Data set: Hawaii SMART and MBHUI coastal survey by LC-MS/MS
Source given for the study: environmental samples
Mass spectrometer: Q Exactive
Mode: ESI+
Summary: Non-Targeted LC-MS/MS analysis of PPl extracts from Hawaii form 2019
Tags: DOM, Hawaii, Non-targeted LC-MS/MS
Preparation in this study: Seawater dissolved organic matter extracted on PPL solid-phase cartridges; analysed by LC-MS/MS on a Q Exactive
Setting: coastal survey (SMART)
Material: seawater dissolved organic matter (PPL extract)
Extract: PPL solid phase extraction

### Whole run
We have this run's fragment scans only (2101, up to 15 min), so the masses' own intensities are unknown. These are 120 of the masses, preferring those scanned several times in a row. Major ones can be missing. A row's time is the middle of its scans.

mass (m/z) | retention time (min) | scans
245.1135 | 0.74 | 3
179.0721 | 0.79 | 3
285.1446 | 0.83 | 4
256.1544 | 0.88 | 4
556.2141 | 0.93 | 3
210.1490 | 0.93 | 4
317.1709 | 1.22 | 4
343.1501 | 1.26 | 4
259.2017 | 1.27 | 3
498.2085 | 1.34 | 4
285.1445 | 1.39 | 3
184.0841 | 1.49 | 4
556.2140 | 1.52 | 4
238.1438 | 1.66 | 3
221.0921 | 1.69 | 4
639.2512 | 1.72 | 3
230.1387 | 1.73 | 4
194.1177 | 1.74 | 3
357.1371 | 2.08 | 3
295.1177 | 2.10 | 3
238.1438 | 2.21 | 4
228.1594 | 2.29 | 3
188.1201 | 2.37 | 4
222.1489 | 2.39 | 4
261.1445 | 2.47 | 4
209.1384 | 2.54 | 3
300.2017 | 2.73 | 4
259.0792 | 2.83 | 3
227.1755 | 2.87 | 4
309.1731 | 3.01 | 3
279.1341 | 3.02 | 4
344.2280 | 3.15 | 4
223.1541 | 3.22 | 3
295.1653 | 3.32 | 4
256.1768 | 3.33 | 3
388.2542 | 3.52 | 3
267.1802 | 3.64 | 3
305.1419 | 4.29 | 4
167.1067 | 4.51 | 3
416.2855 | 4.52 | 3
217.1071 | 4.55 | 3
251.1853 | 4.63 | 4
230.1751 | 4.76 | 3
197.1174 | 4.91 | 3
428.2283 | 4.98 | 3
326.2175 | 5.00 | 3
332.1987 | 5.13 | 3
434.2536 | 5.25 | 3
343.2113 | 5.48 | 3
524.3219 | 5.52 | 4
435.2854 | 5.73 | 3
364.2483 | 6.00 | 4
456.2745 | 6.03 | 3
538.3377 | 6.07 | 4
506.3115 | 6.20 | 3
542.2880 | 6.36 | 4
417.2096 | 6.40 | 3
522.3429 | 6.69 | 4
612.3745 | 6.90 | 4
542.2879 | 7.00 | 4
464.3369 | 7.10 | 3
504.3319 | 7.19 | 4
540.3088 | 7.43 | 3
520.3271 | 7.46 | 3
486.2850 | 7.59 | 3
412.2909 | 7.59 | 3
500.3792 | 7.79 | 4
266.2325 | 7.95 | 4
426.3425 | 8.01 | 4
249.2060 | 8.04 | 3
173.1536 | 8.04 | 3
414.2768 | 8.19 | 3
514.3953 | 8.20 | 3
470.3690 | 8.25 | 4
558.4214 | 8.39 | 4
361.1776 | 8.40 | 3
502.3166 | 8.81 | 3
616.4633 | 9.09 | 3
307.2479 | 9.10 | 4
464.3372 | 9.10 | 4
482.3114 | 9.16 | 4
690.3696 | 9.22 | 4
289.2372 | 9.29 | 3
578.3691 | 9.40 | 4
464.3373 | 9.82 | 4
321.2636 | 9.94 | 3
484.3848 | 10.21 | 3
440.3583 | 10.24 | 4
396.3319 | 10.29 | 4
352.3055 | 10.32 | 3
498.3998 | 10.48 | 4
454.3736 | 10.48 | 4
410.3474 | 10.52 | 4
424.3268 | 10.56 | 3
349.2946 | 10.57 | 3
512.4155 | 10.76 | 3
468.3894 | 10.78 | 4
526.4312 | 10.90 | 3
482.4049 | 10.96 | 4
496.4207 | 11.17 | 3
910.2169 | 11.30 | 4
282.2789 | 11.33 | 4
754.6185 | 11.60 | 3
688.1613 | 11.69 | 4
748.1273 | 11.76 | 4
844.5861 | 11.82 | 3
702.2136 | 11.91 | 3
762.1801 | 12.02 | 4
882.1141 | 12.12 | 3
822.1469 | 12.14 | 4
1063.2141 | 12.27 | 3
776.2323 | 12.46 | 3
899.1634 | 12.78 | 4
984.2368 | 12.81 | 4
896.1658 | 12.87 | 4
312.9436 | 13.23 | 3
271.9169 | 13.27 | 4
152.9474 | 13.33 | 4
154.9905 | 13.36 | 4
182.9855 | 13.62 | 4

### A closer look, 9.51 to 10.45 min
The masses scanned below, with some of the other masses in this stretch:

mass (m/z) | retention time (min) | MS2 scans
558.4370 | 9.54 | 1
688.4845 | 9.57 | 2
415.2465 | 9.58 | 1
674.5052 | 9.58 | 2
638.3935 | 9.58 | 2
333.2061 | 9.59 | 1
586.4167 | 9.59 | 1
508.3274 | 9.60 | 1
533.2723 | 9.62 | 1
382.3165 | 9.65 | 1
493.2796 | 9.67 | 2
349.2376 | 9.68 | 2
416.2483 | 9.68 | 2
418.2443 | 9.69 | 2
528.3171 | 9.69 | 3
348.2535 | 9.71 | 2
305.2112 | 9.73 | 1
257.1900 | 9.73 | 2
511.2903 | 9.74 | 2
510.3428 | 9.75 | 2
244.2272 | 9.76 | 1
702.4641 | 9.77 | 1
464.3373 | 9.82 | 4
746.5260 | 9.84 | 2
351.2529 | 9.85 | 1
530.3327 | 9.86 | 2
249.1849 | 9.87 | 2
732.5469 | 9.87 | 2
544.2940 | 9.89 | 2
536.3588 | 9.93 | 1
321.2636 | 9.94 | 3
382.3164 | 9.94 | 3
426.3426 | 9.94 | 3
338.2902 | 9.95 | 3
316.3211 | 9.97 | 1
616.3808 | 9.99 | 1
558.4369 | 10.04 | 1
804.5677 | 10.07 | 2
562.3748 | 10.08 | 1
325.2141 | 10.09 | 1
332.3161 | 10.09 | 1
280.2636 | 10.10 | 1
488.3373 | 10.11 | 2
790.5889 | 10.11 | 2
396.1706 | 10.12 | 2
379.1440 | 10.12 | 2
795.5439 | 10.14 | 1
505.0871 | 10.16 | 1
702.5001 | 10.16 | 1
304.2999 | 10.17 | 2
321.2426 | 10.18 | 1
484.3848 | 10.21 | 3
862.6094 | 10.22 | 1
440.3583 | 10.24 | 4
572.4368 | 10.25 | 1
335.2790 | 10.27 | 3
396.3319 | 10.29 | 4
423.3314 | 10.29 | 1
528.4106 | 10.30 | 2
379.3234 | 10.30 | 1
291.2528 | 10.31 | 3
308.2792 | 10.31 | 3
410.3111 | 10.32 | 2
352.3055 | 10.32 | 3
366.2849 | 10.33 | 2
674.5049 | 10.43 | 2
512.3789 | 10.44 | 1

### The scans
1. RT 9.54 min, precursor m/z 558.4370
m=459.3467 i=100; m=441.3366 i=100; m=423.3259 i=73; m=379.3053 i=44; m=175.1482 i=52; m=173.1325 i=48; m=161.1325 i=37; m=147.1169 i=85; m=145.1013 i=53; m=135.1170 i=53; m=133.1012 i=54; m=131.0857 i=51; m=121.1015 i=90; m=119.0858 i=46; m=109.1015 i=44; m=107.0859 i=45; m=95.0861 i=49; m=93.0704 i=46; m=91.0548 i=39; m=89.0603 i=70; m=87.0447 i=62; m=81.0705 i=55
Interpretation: Formula candidates: C31H60NO7+, score 0.85. Assuming C31H60NO7+: assigned ions: 459.3467 C29H47O4+, 441.3366 C29H45O3+, 379.3053 C20H43O6+, 175.1482 C13H19+, 173.1325 C13H17+, 161.1325 C12H17+, 147.1169 C11H15+, 145.1013 C11H13+, 135.1170 C10H15+, 133.1012 C10H13+, 131.0857 C10H11+, 121.1015 C9H13+, 119.0858 C9H11+, 109.1015 C8H13+, 107.0859 C8H11+, 95.0861 C7H11+, 93.0704 C7H9+, 91.0548 C7H7+, 87.0447 C4H7O2+, 81.0705 C6H9+.

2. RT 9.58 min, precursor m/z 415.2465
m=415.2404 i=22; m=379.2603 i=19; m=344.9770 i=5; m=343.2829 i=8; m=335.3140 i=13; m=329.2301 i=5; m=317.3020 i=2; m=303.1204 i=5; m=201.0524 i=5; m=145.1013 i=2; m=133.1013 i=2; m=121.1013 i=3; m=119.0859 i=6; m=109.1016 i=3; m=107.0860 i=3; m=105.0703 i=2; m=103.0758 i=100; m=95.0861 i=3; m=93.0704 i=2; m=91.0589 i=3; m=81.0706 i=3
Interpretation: Fragments with one fitting formula: 119.0859 C9H11+, 103.0758 C5H11O2+. Formula candidates: C18H40O8P+, score 0.28.

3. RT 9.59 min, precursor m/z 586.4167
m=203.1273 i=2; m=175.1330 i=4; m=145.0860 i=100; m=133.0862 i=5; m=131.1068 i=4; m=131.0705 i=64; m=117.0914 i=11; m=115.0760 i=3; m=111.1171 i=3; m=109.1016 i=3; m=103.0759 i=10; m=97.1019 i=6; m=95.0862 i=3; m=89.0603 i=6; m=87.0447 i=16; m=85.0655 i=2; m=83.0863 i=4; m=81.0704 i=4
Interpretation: Ion C28H60NO11+, likely [M+NH4]+ of C28H56O11; structure open. Confidence 0.86.
Peak assignments:
- 83.0863 C6H11+
- 87.0447 C4H7O2+
- 89.0603 C4H9O2+
- 97.1019 C7H13+
- 103.0759 C5H11O2+
- 117.0914 C6H13O2+
- 131.0705 C6H11O3+
- 131.1068 C7H15O2+
- 133.0862 C6H13O3+
- 145.0860 C7H13O3+

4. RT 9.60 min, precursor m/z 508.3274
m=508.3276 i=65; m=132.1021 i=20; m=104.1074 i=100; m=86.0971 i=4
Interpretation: Likely CCC=CCC=CCC=CCC=CCC=CCC(=O)OCC(O)COC(OCC[N+](C)(C)C)C(=O)[O-] or a close isomer (C28H45NO7, [M+H]+). Confidence 0.71.
Peak assignments:
- 104.1074 C5H14NO+
- 132.1021 C6H14NO2+
- 508.3276 precursor

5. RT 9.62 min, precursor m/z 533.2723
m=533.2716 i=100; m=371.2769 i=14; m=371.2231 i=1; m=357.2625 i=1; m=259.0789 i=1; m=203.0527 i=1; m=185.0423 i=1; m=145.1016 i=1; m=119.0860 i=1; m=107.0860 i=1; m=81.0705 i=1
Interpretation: Ion formula probably C27H42NaO9+.

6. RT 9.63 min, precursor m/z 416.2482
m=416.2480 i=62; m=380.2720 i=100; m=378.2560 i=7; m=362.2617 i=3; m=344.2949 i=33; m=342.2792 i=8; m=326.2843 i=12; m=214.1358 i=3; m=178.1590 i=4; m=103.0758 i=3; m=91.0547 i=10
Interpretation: Precursor loses HCl to 380.2720. Fragments with one fitting formula: 91.0547 C7H7+.

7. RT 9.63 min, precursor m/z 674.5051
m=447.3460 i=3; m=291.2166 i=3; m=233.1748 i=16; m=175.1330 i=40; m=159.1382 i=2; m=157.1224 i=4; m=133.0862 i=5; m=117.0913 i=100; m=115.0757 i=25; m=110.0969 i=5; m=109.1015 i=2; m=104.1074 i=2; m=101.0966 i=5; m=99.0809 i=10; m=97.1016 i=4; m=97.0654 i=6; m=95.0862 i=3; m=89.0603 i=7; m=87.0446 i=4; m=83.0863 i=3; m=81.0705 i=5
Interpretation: [M+NH4]+ of C33H68O12; best candidate, uncertain: PPG (11), CC(O)COC(C)COC(C)COC(C)COC(C)COC(C)COC(C)COC(C)COC(C)COC(C)COC(C)CO. Confidence 0.70.
Peak assignments:
- 81.0705 C6H9+
- 87.0446 C4H7O2+
- 89.0603 C4H9O2+
- 97.0654 C6H9O+
- 99.0809 C6H11O+
- 101.0966 C6H13O+
- 115.0757 C6H11O2+
- 117.0913 C6H13O2+
- 133.0862 C6H13O3+
- 157.1224 C9H17O2+
- 175.1330 C9H19O3+
- 233.1748 C12H25O4+
Structure candidates for C33H68O12 [M+NH4]+, most likely first:
- PPG (11), CC(O)COC(C)COC(C)COC(C)COC(C)COC(C)COC(C)COC(C)COC(C)COC(C)COC(C)CO, p=0.70
- none of these, p=0.30

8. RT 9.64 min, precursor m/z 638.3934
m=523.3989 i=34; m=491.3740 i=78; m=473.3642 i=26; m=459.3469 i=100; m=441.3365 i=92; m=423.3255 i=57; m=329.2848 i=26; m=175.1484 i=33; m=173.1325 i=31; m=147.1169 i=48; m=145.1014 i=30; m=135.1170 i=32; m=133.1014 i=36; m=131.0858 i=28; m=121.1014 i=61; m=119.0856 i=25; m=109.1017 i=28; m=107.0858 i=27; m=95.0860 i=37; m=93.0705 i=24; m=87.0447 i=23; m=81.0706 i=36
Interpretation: Ion formula probably C31H60NO10S+. Confidence 0.65.
Peak assignments:
- 81.0706 C6H9+
- 87.0447 C4H7O2+
- 93.0705 C7H9+
- 95.0860 C7H11+
- 107.0858 C8H11+
- 109.1017 C8H13+
- 119.0856 C9H11+
- 121.1014 C9H13+
- 131.0858 C10H11+
- 133.1014 C10H13+
- 135.1170 C10H15+
- 145.1014 C11H13+
- 147.1169 C11H15+
- 173.1325 C13H17+
- 175.1484 C13H19+
- 329.2848 C23H37O+
- 423.3255 C29H43O2+
- 441.3365 C29H45O3+
- 459.3469 C29H47O4+
- 473.3642 C30H49O4+
- 491.3740 C30H51O5+

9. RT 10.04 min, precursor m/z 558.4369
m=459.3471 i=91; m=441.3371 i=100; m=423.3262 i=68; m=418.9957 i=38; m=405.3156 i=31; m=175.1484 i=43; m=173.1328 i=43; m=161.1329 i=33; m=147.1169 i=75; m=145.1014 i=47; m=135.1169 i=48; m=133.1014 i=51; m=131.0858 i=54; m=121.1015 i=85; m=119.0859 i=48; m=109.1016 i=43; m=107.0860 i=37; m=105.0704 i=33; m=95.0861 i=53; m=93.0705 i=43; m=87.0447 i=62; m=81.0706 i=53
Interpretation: Formula candidates: C31H60NO7+, score 0.87. Assuming C31H60NO7+: fragments: 459.3471 C29H47O4+, 441.3371 C29H45O3+, 175.1484 C13H19+, 173.1328 C13H17+, 161.1329 C12H17+, 147.1169 C11H15+, 145.1014 C11H13+, 135.1169 C10H15+, 133.1014 C10H13+, 131.0858 C10H11+, 121.1015 C9H13+, 119.0859 C9H11+, 109.1016 C8H13+, 107.0860 C8H11+, 105.0704 C8H9+, 95.0861 C7H11+, 93.0705 C7H9+, 87.0447 C4H7O2+, 81.0706 C6H9+.

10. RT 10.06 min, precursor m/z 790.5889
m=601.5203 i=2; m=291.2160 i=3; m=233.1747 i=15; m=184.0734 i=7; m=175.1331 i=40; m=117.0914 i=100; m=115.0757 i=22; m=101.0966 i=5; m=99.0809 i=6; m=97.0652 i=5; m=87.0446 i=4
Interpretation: [M+NH4]+ of C39H80O14, probably CC(O)COC(C)COC(C)COC(C)COC(C)COC(C)COC(C)COC(C)COC(C)COC(C)COC(C)COC(C)COC(C)CO. Confidence 0.76.
Peak assignments:
- 87.0446 C4H7O2+
- 97.0652 C6H9O+
- 99.0809 C6H11O+
- 101.0966 C6H13O+
- 115.0757 C6H11O2+
- 117.0914 C6H13O2+
- 175.1331 C9H19O3+
- 233.1747 C12H25O4+
Structure candidates for C39H80O14 [M+NH4]+, most likely first:
- CC(O)COC(C)COC(C)COC(C)COC(C)COC(C)COC(C)COC(C)COC(C)COC(C)COC(C)COC(C)COC(C)CO, p=0.76
- none of these, p=0.24

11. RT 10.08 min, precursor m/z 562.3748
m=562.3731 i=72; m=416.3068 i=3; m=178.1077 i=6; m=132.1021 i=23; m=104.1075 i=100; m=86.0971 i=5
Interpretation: Tentatively LDGCC 22:6, CCC=CCC=CCC=CCC=CCC=CCC=CCCC(=O)OCC(O)COC(OCC[N+](C)(C)C)C(=O)[O-] or a related isomer (C32H51NO7, [M+H]+). Confidence 0.66. Class: Glycerolipids.
Peak assignments:
- 86.0971 C5H12N+
- 104.1075 C5H14NO+
- 132.1021 C6H14NO2+
- 178.1077 C7H16NO4+
- 562.3731 precursor

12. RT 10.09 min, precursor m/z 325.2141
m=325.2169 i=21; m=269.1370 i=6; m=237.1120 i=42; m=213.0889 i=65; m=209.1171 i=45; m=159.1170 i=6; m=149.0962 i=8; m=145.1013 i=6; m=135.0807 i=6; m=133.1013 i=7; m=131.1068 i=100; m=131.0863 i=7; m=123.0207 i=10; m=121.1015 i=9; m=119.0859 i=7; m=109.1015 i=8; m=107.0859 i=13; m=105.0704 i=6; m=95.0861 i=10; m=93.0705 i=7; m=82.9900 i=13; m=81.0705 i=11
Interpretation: Ion formula probably C15H34O5P+. A better scan would help confirm this. Confidence 0.76.
Peak assignments:
- 81.0705 C6H9+
- 82.9900 H4O3P+
- 93.0705 C7H9+
- 95.0861 C7H11+
- 105.0704 C8H9+
- 107.0859 C8H11+
- 109.1015 C8H13+
- 119.0859 C9H11+
- 121.1015 C9H13+
- 123.0207 C3H8O3P+
- 131.0863 C10H11+
- 131.1068 C7H15O2+ loss of C8H19O3P
- 133.1013 C10H13+
- 135.0807 C9H11O+
- 145.1013 C11H13+
- 149.0962 C10H13O+
- 159.1170 C12H15+
- 213.0889 C7H18O5P+ loss of C8H16
- 325.2169 precursor

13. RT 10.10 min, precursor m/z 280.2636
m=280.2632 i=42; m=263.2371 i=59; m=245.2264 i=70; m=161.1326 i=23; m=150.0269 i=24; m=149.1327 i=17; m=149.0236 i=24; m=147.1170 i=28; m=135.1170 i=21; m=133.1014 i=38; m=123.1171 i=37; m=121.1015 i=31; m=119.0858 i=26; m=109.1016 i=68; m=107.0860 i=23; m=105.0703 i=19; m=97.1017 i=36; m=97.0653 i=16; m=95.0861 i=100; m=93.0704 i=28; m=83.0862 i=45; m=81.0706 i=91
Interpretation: Likely the lipid FA 18:2 amide (C18H33NO, [M+H]+). Confidence 0.79.
Peak assignments:
- 81.0706 C6H9+ loss of C12H25NO
- 83.0862 C6H11+ loss of C12H23NO
- 93.0704 C7H9+ loss of C11H25NO
- 95.0861 C7H11+ loss of C11H23NO
- 97.0653 C6H9O+ loss of C12H25N
- 97.1017 C7H13+ loss of C11H21NO
- 105.0703 C8H9+
- 107.0860 C8H11+ loss of C10H23NO
- 109.1016 C8H13+ loss of C10H21NO
- 119.0858 C9H11+
- 121.1015 C9H13+ loss of C9H21NO
- 123.1171 C9H15+ loss of C9H19NO
- 133.1014 C10H13+
- 135.1170 C10H15+ loss of C8H19NO
- 147.1170 C11H15+
- 149.1327 C11H17+ loss of C7H17NO
- 245.2264 C18H29+ loss of H2O + NH3
- 263.2371 C18H31O+ loss of NH3
- 280.2632 precursor

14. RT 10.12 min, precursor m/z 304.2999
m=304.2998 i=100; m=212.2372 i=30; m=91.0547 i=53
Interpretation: Benzododecinium, CCCCCCCCCCCC[N+](C)(C)Cc1ccccc1 or a close isomer (C21H38N, [M]+). Confidence 0.97.
Peak assignments:
- 91.0547 C7H7+
- 212.2372 C14H30N+ loss of C7H8
- 304.2998 precursor

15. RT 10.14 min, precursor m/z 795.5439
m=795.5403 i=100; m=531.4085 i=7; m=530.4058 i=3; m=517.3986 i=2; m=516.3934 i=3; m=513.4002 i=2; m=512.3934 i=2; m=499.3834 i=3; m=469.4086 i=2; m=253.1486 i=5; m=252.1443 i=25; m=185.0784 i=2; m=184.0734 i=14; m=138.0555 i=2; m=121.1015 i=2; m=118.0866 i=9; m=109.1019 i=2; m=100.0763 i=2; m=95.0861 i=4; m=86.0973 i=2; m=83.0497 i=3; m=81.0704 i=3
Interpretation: Appears at about the same time as scan 10, and the two masses fit one molecule, C39H80O14, as [M+NH4]+ there and [M+Na]+ here. From this scan alone: Fragments with one fitting formula: 138.0555 C7H8NO2+, 121.1015 C9H13+, 118.0866 C5H12NO2+, 109.1019 C8H13+, 100.0763 C5H10NO+, 95.0861 C7H11+, 83.0497 C5H7O+, 81.0704 C6H9+.

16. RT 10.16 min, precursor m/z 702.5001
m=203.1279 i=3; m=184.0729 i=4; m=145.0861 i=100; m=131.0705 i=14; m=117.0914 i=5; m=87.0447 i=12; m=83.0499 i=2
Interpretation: Ion C34H72NO13+, likely [M+NH4]+ of C34H68O13; structure open. Confidence 0.73.
Peak assignments:
- 87.0447 C4H7O2+
- 117.0914 C6H13O2+
- 131.0705 C6H11O3+
- 145.0861 C7H13O3+

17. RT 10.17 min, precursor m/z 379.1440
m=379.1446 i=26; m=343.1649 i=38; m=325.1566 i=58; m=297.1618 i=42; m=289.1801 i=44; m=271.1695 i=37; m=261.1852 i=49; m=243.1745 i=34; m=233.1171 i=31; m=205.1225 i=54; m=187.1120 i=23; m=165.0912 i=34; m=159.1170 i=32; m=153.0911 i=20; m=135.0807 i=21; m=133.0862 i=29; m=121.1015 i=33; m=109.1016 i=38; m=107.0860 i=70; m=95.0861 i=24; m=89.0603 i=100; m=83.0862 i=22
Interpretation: Ion formula probably C18H29Cl2O4+. Confidence 0.64.
Peak assignments:
- 83.0862 C6H11+
- 95.0861 C7H11+
- 107.0860 C8H11+
- 109.1016 C8H13+
- 121.1015 C9H13+
- 135.0807 C9H11O+
- 153.0911 C9H13O2+
- 159.1170 C12H15+
- 165.0912 C10H13O2+
- 187.1120 C13H15O+
- 205.1225 C13H17O2+
- 243.1745 C17H23O+
- 261.1852 C17H25O2+
- 297.1618 C17H26ClO2+ loss of CH3ClO2
- 325.1566 C18H26ClO3+
- 379.1446 precursor

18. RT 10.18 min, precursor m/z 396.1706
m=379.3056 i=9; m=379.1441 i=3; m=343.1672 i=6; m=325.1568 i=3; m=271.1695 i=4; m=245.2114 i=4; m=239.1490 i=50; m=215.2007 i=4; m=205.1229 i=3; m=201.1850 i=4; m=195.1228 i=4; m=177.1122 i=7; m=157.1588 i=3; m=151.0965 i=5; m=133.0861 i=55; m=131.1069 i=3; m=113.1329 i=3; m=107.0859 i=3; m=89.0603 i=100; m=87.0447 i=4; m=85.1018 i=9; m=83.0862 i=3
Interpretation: Ion formula probably C18H32Cl2NO4+. Confidence 0.80.
Peak assignments:
- 85.1018 C6H13+
- 151.0965 C6H15O4+
- 215.2007 C13H27O2+ loss of C5H5Cl2NO2
- 245.2114 C14H29O3+ loss of C4H3Cl2NO

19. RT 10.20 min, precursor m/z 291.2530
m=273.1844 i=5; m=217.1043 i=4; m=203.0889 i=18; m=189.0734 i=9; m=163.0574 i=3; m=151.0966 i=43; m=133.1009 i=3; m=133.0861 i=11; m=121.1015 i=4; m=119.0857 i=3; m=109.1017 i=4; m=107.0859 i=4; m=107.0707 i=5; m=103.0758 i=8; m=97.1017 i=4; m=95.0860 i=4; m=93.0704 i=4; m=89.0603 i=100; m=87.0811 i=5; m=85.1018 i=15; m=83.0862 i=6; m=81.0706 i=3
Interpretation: Tentatively 2-[2-(2-decoxyethoxy)ethoxy]ethanol, CCCCCCCCCCOCCOCCOCCO or a related isomer (C16H34O4, [M+H]+). Confidence 0.52. Class: Organooxygen compounds.
Peak assignments:
- 83.0862 C6H11+
- 85.1018 C6H13+
- 87.0811 C5H11O+
- 95.0860 C7H11+
- 97.1017 C7H13+
- 103.0758 C5H11O2+ loss of C11H24O2
- 107.0707 C4H11O3+ loss of C12H24O
- 151.0966 C6H15O4+ loss of C10H20

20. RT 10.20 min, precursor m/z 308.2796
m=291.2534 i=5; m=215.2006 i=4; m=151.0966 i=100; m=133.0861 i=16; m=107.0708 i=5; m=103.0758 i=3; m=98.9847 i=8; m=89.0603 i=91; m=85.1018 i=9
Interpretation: Elutes with scan 19, and the two masses fit one molecule, C16H34O4, as [M+H]+ there and [M+NH4]+ here. Tentatively 2-[2-(2-decoxyethoxy)ethoxy]ethanol, CCCCCCCCCCOCCOCCOCCO or a related isomer (C16H34O4, [M+NH4]+). Confidence 0.56.
Peak assignments:
- 85.1018 C6H13+
- 107.0708 C4H11O3+
- 151.0966 C6H15O4+ loss of C10H23N
- 291.2534 C16H35O4+ loss of NH3

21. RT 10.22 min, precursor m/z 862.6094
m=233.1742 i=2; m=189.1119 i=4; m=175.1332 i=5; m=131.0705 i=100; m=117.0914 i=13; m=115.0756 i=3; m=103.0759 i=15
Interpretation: Ion formula probably C42H88NO16+. Confidence 0.57.
Peak assignments:
- 103.0759 C5H11O2+
- 117.0914 C6H13O2+
- 131.0705 C6H11O3+
- 175.1332 C9H19O3+
- 189.1119 C9H17O4+
Structure candidates for C42H84O16 [M+NH4]+, most likely first:
- CC(O)COC(C)COC(C)COC(C)COC(C)COC(C)COC(C)COC(C)COC(C)COC(C)COC(C)COC(C)COC(C)COC(C)C(=O)O (in silico), p=0.08
- CC(O)COC(C)COC(C)COC(C)COC(C)COC(C)COC(C)COC(C)COC(C)COC(C)COC(C)COC(C)COC(C)COCCC(=O)O, p=0.05
- none of these, p=0.87

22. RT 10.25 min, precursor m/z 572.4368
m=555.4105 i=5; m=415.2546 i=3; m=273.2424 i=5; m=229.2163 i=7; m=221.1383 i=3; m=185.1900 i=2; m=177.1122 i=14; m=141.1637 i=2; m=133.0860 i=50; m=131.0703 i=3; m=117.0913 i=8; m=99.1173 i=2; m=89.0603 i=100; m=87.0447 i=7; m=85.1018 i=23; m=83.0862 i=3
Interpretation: Tentatively CCCCCCCCCCOCCOCCOCCOCCOCCOCCOCCOCCOCCO or a related isomer (C28H58O10, [M+NH4]+). Confidence 0.52. Class: Organooxygen compounds.
Peak assignments:
- 85.1018 C6H13+
- 87.0447 C4H7O2+
- 89.0603 C4H9O2+
- 117.0913 C6H13O2+
- 133.0860 C6H13O3+
- 177.1122 C8H17O4+
- 229.2163 C14H29O2+
- 273.2424 C16H33O3+
- 555.4105 C28H59O10+ loss of NH3

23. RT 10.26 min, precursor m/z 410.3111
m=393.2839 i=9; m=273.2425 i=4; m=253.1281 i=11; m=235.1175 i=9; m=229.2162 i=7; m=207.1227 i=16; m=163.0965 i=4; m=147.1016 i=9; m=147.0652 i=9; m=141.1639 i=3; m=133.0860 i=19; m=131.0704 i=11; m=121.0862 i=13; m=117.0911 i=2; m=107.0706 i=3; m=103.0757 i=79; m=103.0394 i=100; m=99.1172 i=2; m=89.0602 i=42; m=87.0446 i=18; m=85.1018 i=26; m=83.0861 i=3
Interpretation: Tentatively 2-[2-[2-[2-(2-decoxyethoxy)ethoxy]ethoxy]ethoxy]acetic acid, CCCCCCCCCCOCCOCCOCCOCCOCC(=O)O or a related isomer (C20H40O7, [M+NH4]+). Confidence 0.63. Class: Carboxylic acids and derivatives.
Peak assignments:
- 85.1018 C6H13+
- 87.0446 C4H7O2+
- 89.0602 C4H9O2+
- 103.0394 C4H7O3+
- 103.0757 C5H11O2+
- 121.0862 C5H13O3+
- 131.0704 C6H11O3+
- 133.0860 C6H13O3+
- 147.0652 C6H11O4+
- 147.1016 C7H15O3+
- 163.0965 C7H15O4+
- 207.1227 C9H19O5+
- 229.2162 C14H29O2+ loss of C6H15NO5
- 253.1281 C10H21O7+ loss of C10H23N
- 273.2425 C16H33O3+ loss of C4H11NO4

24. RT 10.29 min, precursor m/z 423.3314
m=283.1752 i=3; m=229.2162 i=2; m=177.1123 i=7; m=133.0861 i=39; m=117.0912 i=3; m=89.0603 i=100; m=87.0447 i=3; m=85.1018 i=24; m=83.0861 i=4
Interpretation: Tentatively CCCCCCCCCCOCCOCCOCCOCCOCCOCCO or a related isomer (C22H46O7, [M+H]+). Confidence 0.63.
Peak assignments:
- 85.1018 C6H13+
- 89.0603 C4H9O2+
- 133.0861 C6H13O3+
- 177.1123 C8H17O4+

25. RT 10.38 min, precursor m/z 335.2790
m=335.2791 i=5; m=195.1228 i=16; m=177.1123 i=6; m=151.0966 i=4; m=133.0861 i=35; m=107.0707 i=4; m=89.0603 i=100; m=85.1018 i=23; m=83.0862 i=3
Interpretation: Ion formula C18H39O5+; adduct and structure open. Confidence 1.00. Class: Organooxygen compounds.
Peak assignments:
- 85.1018 C6H13+
- 107.0707 C4H11O3+
- 151.0966 C6H15O4+ loss of C12H24O
- 195.1228 C8H19O5+ loss of C10H20
- 335.2791 precursor

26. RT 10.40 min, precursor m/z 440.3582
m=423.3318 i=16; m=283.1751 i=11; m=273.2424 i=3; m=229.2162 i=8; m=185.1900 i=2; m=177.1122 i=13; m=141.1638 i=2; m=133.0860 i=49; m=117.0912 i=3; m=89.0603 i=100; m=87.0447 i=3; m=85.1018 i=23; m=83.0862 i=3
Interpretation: Comes out with scan 24, and the two masses fit one molecule, C22H46O7, as [M+H]+ there and [M+NH4]+ here. That would make the ion C22H50NO7+.
Peak assignments:
- 85.1018 C6H13+
- 89.0603 C4H9O2+
- 133.0860 C6H13O3+
- 177.1122 C8H17O4+
- 229.2162 C14H29O2+
- 283.1751 C12H27O7+ loss of C10H23N
- 423.3318 C22H47O7+ loss of NH3
Structure candidates for C22H46O7 [M+NH4]+, most likely first:
- CCCCCCCCCCOCCOCCOCCOCCOCCOCCO, p=0.45
- CC(C)CCCCCCCOCCOCCOCCOCCOCCOCCO, p=0.06
- none of these, p=0.49

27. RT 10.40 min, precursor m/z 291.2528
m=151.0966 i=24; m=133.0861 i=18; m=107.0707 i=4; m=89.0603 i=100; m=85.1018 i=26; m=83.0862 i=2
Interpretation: Ion formula C16H35O4+; adduct and structure open. Confidence 1.00. Class: Organooxygen compounds.
Peak assignments:
- 85.1018 C6H13+
- 151.0966 C6H15O4+ loss of C10H20

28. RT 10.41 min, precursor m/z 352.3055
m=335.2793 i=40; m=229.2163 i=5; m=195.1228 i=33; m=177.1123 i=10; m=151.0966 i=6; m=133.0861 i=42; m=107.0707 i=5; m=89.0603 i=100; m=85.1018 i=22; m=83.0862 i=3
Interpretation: Ion C18H42NO5+, likely [M+NH4]+ of C18H38O5; structure open. Confidence 0.99.
Peak assignments:
- 85.1018 C6H13+
- 107.0707 C4H11O3+
- 151.0966 C6H15O4+
- 195.1228 C8H19O5+ loss of C10H23N
- 335.2793 C18H39O5+ loss of NH3
Structure candidates for C18H38O5 [M+NH4]+, most likely first:
- 2-[2-[2-(2-decoxyethoxy)ethoxy]ethoxy]ethanol, CCCCCCCCCCOCCOCCOCCOCCO, p=0.37
- 2-[2-[2-[2-(8-methylnonoxy)ethoxy]ethoxy]ethoxy]ethanol, CC(C)CCCCCCCOCCOCCOCCOCCO, p=0.05
- none of these, p=0.58

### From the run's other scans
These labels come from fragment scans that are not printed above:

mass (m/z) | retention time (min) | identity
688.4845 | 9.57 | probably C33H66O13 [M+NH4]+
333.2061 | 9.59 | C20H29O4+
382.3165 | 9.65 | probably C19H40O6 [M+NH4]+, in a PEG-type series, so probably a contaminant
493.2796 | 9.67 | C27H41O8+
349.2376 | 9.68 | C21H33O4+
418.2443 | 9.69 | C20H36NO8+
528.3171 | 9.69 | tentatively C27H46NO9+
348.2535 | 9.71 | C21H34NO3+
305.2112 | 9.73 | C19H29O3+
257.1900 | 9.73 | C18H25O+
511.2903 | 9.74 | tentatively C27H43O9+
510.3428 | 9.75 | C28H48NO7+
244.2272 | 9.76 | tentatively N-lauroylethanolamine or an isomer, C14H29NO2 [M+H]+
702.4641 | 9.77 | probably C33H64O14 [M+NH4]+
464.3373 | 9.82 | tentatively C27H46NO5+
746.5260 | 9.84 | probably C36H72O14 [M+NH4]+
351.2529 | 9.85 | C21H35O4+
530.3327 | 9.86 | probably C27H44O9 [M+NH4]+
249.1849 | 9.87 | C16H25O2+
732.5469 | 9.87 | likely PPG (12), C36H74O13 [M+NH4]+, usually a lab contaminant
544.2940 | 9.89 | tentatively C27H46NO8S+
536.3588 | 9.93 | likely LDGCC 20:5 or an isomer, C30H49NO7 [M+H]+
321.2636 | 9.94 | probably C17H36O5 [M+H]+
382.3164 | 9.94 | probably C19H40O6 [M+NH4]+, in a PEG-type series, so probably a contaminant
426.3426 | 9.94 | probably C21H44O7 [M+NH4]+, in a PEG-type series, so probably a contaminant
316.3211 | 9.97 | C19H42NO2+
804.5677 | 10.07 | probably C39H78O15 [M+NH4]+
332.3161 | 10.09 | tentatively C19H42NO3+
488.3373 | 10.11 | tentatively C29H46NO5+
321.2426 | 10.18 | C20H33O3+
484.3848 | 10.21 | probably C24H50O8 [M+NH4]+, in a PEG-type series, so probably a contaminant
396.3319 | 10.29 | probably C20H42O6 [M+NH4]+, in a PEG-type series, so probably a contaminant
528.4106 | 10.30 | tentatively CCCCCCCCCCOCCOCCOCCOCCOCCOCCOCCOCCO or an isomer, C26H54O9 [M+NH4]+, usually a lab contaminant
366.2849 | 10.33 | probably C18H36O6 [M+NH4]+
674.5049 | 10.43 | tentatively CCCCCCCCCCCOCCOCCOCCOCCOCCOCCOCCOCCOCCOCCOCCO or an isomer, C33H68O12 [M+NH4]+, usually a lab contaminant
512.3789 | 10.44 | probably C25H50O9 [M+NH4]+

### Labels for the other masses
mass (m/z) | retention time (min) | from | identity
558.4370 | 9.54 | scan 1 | unassigned
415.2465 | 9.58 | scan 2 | unassigned
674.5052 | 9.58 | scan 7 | tentatively PPG (11), C33H68O12 [M+NH4]+, usually a lab contaminant
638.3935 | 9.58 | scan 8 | tentatively C31H60NO10S+
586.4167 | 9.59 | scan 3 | probably C28H56O11 [M+NH4]+
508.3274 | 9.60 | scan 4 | likely CCC=CCC=CCC=CCC=CCC=CCC(=O)OCC(O)COC(OCC[N+](C)(C)C)C(=O)[O-] or an isomer, C28H45NO7 [M+H]+
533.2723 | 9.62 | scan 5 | tentatively C27H42NaO9+
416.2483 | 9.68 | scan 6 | unassigned
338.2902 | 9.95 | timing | probably [M+NH4]+ of the molecule that gives 321.2636 (C17H36O5)
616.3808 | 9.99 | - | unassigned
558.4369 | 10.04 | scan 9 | unassigned
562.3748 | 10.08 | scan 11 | tentatively LDGCC 22:6 or an isomer, C32H51NO7 [M+H]+
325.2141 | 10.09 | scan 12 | tentatively C15H34O5P+
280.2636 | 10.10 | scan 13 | likely FA 18:2 amide, C18H33NO [M+H]+
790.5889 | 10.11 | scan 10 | likely CC(O)COC(C)COC(C)COC(C)COC(C)COC(C)COC(C)COC(C)COC(C)COC(C)COC(C)COC(C)COC(C)CO, C39H80O14 [M+NH4]+, usually a lab contaminant
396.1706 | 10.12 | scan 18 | tentatively C18H32Cl2NO4+
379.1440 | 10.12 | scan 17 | tentatively C18H29Cl2O4+
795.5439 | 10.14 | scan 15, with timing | probably [M+Na]+ of the molecule that gives 790.5889 (C39H80O14), usually a lab contaminant
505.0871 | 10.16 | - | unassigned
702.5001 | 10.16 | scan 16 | probably C34H68O13 [M+NH4]+
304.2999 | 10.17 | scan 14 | Benzododecinium or an isomer, C21H38N [M]+, usually a lab contaminant
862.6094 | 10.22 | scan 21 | tentatively C42H88NO16+
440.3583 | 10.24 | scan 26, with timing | probably [M+NH4]+ of the molecule that gives 423.3314 (tentatively CCCCCCCCCCOCCOCCOCCOCCOCCOCCO or an isomer), usually a lab contaminant
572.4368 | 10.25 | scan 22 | tentatively CCCCCCCCCCOCCOCCOCCOCCOCCOCCOCCOCCOCCO or an isomer, C28H58O10 [M+NH4]+, usually a lab contaminant
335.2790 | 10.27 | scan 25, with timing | probably [M+H]+ of the molecule that gives 352.3055 (C18H38O5), in a PEG-type series, so probably a contaminant
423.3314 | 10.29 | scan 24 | tentatively CCCCCCCCCCOCCOCCOCCOCCOCCOCCO or an isomer, C22H46O7 [M+H]+, usually a lab contaminant
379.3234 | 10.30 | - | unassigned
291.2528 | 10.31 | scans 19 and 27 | tentatively 2-[2-(2-decoxyethoxy)ethoxy]ethanol or an isomer, C16H34O4 [M+H]+, usually a lab contaminant
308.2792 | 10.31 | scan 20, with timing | probably [M+NH4]+ of the molecule that gives 291.2528 (tentatively 2-[2-(2-decoxyethoxy)ethoxy]ethanol or an isomer), usually a lab contaminant
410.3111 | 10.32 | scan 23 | tentatively 2-[2-[2-[2-(2-decoxyethoxy)ethoxy]ethoxy]ethoxy]acetic acid or an isomer, C20H40O7 [M+NH4]+, usually a lab contaminant
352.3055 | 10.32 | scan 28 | probably C18H38O5 [M+NH4]+, in a PEG-type series, so probably a contaminant

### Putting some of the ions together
- At 9.94 min, 2 masses probably come from one molecule, C17H36O5: 321.2636 [M+H]+ and 338.2902 [M+NH4]+.
- At 10.11 min, 2 masses probably come from one molecule, likely CC(O)COC(C)COC(C)COC(C)COC(C)COC(C)COC(C)COC(C)COC(C)COC(C)COC(C)COC(C)COC(C)CO (C39H80O14), usually a lab contaminant: 790.5889 [M+NH4]+ and 795.5439 [M+Na]+.
- At 10.29 min, 2 masses probably come from one molecule, tentatively CCCCCCCCCCOCCOCCOCCOCCOCCOCCO or an isomer (C22H46O7), usually a lab contaminant: 423.3314 [M+H]+ and 440.3583 [M+NH4]+.
- At 10.31 min, 2 masses probably come from one molecule, tentatively 2-[2-(2-decoxyethoxy)ethoxy]ethanol or an isomer (C16H34O4), usually a lab contaminant: 291.2528 [M+H]+ and 308.2792 [M+NH4]+.
- At 10.32 min, 2 masses probably come from one molecule, C18H38O5, in a PEG-type series, so probably a contaminant: 352.3055 [M+NH4]+ and 335.2790 [M+H]+.